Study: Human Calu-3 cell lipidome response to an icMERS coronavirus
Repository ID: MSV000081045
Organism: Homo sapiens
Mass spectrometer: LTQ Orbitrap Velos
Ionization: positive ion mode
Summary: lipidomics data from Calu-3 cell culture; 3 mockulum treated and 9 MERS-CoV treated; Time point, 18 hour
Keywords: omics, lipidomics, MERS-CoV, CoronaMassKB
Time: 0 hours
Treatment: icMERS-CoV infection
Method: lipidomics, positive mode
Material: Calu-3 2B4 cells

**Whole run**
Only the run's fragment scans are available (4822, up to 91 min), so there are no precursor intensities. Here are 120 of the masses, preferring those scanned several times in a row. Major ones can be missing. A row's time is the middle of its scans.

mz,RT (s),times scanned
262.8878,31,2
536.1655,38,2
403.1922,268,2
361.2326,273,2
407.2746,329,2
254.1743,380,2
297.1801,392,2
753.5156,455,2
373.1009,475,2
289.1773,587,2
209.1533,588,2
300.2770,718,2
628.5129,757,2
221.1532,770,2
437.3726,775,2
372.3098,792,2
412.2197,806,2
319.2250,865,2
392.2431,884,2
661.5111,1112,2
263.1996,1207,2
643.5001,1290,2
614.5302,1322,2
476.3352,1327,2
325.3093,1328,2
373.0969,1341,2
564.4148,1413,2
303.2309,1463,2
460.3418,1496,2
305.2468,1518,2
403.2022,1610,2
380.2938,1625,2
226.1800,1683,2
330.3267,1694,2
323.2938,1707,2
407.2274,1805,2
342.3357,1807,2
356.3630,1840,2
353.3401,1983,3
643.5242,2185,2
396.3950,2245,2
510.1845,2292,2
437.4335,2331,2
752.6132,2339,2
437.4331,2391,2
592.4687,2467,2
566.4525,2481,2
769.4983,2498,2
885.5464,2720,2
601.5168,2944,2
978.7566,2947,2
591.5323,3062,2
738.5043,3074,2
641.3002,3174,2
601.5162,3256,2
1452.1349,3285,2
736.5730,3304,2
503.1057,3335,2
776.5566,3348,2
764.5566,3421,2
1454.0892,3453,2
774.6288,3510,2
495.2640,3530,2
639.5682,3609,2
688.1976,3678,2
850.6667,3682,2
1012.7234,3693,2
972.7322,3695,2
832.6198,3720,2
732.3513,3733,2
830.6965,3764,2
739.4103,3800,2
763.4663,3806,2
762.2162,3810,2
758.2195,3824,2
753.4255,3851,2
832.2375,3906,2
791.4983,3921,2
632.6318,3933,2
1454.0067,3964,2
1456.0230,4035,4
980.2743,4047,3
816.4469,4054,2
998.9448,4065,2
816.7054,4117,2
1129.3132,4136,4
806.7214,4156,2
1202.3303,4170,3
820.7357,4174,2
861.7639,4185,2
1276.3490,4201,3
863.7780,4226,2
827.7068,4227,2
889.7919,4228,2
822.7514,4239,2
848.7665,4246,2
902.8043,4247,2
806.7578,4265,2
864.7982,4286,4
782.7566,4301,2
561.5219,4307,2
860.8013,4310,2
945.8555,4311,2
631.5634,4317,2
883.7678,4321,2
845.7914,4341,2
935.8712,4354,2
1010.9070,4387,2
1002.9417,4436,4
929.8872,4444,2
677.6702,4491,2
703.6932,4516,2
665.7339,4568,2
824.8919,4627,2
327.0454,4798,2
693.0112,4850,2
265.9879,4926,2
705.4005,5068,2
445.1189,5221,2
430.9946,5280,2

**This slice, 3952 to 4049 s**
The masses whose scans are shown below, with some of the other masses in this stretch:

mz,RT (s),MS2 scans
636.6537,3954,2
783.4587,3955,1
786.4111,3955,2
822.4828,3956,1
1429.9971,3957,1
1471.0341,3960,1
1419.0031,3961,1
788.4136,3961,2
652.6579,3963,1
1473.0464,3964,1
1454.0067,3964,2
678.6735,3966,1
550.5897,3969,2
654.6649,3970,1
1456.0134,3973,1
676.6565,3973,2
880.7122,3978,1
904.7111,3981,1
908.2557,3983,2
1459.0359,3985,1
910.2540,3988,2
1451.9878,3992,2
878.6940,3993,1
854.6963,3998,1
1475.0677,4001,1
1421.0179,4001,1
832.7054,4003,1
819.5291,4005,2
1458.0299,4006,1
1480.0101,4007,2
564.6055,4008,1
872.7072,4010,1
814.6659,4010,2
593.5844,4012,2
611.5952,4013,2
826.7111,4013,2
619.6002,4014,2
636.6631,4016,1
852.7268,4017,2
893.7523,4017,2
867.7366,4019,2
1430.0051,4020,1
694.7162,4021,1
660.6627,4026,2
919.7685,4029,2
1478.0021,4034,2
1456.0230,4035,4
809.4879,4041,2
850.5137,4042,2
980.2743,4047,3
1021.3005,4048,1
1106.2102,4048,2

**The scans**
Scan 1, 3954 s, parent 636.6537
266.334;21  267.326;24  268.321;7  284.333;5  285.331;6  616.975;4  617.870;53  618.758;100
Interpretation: Reads as inorganic or metal-containing ion. This scan alone may not settle the call. (p = 0.78)

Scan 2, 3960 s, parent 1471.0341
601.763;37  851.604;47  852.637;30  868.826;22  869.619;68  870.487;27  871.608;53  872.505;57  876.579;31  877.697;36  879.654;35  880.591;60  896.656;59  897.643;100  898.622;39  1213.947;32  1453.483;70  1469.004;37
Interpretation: Best ion formula, uncertain: C81H150NO17P2+. Some main peaks are unassigned, so the spectrum may be mixed.

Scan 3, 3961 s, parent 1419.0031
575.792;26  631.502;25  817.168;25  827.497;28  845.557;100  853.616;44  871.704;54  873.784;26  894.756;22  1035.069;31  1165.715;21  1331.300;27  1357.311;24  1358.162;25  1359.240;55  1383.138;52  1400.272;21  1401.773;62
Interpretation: Best ion formula, uncertain: C77H146NO17P2+. This scan alone may not settle the call. Some main peaks are unassigned, so the spectrum may be mixed.

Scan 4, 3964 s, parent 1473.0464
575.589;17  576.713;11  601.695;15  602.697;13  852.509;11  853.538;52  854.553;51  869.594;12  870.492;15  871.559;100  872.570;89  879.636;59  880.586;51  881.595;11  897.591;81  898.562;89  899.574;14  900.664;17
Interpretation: Best ion formula, uncertain: C81H152NO17P2+. This scan alone may not settle the call. Some main peaks are unassigned, so the spectrum may be mixed.

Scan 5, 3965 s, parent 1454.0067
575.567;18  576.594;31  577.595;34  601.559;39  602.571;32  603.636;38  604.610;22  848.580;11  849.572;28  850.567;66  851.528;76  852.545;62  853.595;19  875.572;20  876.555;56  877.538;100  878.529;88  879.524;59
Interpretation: Best ion formula, uncertain: C81H147O17P2+. This ion alone may not settle the call. Some main peaks are unassigned, so the spectrum may be mixed.

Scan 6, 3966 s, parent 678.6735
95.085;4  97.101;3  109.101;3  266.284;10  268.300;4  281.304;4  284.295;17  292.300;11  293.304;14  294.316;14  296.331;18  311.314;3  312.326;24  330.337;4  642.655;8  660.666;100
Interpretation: A weak lead: Cer 44:1;O2, C44H87NO3, [M+H]+. (p = 0.65).
Fragment ions: m/z 95.085 C7H11+ | m/z 266.284 C18H36N+ | m/z 284.295 C18H38NO+ | m/z 292.300 C20H38N+ | m/z 294.316 C20H40N+ | m/z 296.331 C20H42N+ | m/z 312.326 C20H42NO+ | m/z 642.655 C44H84NO+ loss of 2 H2O | m/z 660.666 C44H86NO2+ loss of H2O

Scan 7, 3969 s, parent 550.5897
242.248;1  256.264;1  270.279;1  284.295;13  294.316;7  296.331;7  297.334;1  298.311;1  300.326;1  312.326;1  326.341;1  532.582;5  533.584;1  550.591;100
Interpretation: Best ion formula, uncertain: C37H76NO+. This scan alone may not settle the call. (p = 0.88).
Fragment ions: m/z 242.248 C15H32NO+ | m/z 256.264 C16H34NO+ | m/z 270.279 C17H36NO+ | m/z 284.295 C18H38NO+ | m/z 294.316 C20H40N+ | m/z 296.331 C20H42N+ | m/z 298.311 C19H40NO+ | m/z 300.326 C19H42NO+ | m/z 312.326 C20H42NO+ | m/z 326.341 C21H44NO+ | m/z 532.582 C37H74N+ loss of H2O | m/z 550.591 C37H76NO+ (precursor)

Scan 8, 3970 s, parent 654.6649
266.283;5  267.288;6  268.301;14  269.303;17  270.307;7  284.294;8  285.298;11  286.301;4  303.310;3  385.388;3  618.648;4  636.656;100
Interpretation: Composition C42H86NO3+; not identified further. What was isolated is the M+2 isotope of that ion.

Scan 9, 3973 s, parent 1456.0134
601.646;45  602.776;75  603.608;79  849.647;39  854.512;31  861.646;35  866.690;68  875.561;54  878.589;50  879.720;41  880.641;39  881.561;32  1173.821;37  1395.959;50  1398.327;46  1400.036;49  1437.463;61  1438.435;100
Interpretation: Best ion formula, uncertain: C81H149O17P2+. This ion alone may not settle the call. Some main peaks are unassigned, so the spectrum may be mixed.

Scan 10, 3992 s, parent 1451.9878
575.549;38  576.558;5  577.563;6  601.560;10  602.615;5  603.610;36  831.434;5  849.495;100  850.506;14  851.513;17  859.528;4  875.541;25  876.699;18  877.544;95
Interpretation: Best ion formula, uncertain: C79H146NaO17P2+. This scan alone may not settle the call. Some main peaks are unassigned, so the spectrum may be mixed.

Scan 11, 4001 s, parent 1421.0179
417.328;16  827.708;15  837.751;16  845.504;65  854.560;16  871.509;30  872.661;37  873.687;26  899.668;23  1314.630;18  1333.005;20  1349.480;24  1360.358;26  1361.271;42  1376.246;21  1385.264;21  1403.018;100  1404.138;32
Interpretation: Best ion formula, uncertain: C77H148NO17P2+.

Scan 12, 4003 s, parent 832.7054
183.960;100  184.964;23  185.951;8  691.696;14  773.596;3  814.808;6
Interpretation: Best ion formula, uncertain: C48H97NO7P+. What was isolated is the M+2 isotope of that ion.

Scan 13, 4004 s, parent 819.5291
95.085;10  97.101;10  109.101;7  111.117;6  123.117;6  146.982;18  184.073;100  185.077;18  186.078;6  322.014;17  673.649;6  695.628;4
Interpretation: Small ions: 123.117 C9H15+, 111.117 C8H15+, 109.101 C8H13+, 97.101 C7H13+, 95.085 C7H11+.

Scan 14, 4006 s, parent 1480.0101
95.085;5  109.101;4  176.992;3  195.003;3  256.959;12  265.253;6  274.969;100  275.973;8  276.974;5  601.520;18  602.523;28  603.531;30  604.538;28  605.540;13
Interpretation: Best ion formula, uncertain: C81H148NaO17P2+. What was isolated is the M+2 isotope of that ion.

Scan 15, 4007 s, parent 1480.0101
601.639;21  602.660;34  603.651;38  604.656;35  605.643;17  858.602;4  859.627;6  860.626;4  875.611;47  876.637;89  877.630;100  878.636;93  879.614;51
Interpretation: Best ion formula, uncertain: C81H148NaO17P2+. What was isolated is the M+2 isotope of that ion.

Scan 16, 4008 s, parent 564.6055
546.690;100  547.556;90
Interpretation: Composition C38H78NO+; not identified further. This scan alone may not settle the call.

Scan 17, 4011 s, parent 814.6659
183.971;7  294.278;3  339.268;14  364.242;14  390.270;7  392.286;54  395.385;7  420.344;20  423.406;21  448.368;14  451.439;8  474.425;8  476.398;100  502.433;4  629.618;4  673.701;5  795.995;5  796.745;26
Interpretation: Composition C47H93NO7P+; not identified further. (p = 0.95). Likely class: Glycerophospholipids. This scan alone may not settle the call.
Fragment ions: m/z 339.268 C24H35O+

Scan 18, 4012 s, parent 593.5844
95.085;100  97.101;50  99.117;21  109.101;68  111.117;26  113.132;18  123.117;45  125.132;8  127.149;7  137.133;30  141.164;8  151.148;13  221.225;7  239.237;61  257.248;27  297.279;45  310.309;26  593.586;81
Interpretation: Best ion formula, uncertain: C39H77O3+. This scan alone may not settle the call. (p = 0.71).
Fragment ions: m/z 95.085 C7H11+ | m/z 97.101 C7H13+ | m/z 99.117 C7H15+ | m/z 109.101 C8H13+ | m/z 111.117 C8H15+ | m/z 113.132 C8H17+ | m/z 123.117 C9H15+ | m/z 125.132 C9H17+ | m/z 127.149 C9H19+ | m/z 137.133 C10H17+ | m/z 141.164 C10H21+ | m/z 151.148 C11H19+ | m/z 239.237 C16H31O+ | m/z 257.248 C16H33O2+ | m/z 297.279 C19H37O2+ | m/z 593.586 C39H77O3+ (precursor)

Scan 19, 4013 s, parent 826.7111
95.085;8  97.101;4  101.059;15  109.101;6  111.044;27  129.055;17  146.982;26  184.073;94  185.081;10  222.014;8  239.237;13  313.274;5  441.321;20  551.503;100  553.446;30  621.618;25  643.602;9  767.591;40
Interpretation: Small ions: 129.055 C6H9O3+, 109.101 C8H13+, 95.085 C7H11+.

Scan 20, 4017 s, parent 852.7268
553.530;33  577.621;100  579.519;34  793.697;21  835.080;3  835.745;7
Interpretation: Best ion formula, uncertain: C51H98NO8+. This scan alone may not settle the call.

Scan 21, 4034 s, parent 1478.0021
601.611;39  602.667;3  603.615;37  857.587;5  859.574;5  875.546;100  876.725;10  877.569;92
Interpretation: Best ion formula, uncertain: C81H148NaO17P2+. This scan alone may not settle the call. Some main peaks are unassigned, so the spectrum may be mixed.

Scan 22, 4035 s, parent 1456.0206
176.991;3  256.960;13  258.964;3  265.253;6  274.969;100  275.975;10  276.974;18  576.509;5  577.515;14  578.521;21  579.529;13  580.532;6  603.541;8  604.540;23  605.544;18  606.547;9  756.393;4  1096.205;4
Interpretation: Best ion formula, uncertain: C81H149O17P2+. This ion alone may not settle the call.

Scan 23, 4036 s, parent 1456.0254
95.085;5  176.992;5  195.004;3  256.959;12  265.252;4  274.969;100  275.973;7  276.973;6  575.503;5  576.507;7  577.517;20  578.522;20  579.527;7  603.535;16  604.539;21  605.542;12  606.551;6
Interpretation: Best ion formula, uncertain: C81H149O17P2+. This ion alone may not settle the call.

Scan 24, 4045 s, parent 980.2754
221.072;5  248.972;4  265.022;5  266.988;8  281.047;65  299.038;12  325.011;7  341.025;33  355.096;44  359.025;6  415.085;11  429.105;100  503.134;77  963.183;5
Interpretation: Reads as siloxane background ion. This scan alone may not settle the call. (p = 0.93)

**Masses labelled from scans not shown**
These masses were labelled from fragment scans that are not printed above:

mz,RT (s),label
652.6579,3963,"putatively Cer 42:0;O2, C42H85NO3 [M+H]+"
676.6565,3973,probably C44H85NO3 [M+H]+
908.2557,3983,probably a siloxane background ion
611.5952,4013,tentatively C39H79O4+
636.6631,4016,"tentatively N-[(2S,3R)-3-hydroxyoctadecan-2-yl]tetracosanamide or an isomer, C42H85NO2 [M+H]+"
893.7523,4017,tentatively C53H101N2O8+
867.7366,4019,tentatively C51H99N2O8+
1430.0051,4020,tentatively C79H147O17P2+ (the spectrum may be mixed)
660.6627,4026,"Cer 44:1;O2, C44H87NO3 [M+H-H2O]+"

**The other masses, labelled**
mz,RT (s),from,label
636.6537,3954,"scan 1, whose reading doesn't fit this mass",unknown
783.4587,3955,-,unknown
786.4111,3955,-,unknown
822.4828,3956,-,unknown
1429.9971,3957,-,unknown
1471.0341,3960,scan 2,tentatively C81H150NO17P2+ (the spectrum may be mixed)
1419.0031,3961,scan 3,tentatively C77H146NO17P2+ (the spectrum may be mixed)
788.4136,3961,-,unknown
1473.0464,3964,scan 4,tentatively C81H152NO17P2+ (the spectrum may be mixed)
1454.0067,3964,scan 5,tentatively C81H147O17P2+ (the spectrum may be mixed)
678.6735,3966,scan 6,"tentatively Cer 44:1;O2, C44H87NO3 [M+H]+"
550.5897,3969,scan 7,tentatively C37H76NO+
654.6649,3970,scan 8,perhaps an isotope peak of C42H86NO3+
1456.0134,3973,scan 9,tentatively C81H149O17P2+ (the spectrum may be mixed)
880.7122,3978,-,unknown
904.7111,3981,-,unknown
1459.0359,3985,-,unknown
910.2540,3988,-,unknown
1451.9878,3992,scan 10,tentatively C79H146NaO17P2+ (the spectrum may be mixed)
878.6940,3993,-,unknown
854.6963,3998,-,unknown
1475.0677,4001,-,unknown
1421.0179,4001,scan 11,tentatively C77H148NO17P2+
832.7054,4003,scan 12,perhaps an isotope peak of C48H97NO7P+
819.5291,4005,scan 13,unknown
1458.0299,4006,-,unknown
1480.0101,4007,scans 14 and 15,perhaps an isotope peak of C81H148NaO17P2+
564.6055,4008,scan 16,probably C38H78NO+
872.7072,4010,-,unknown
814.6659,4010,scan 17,probably C47H93NO7P+
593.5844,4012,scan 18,tentatively C39H77O3+
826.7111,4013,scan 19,unknown
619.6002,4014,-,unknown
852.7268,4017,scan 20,tentatively C51H98NO8+
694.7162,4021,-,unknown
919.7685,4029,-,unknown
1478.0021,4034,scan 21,tentatively C81H148NaO17P2+ (the spectrum may be mixed)
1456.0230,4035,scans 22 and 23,tentatively C81H149O17P2+
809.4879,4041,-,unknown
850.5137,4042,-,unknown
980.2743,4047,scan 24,probably a siloxane background ion
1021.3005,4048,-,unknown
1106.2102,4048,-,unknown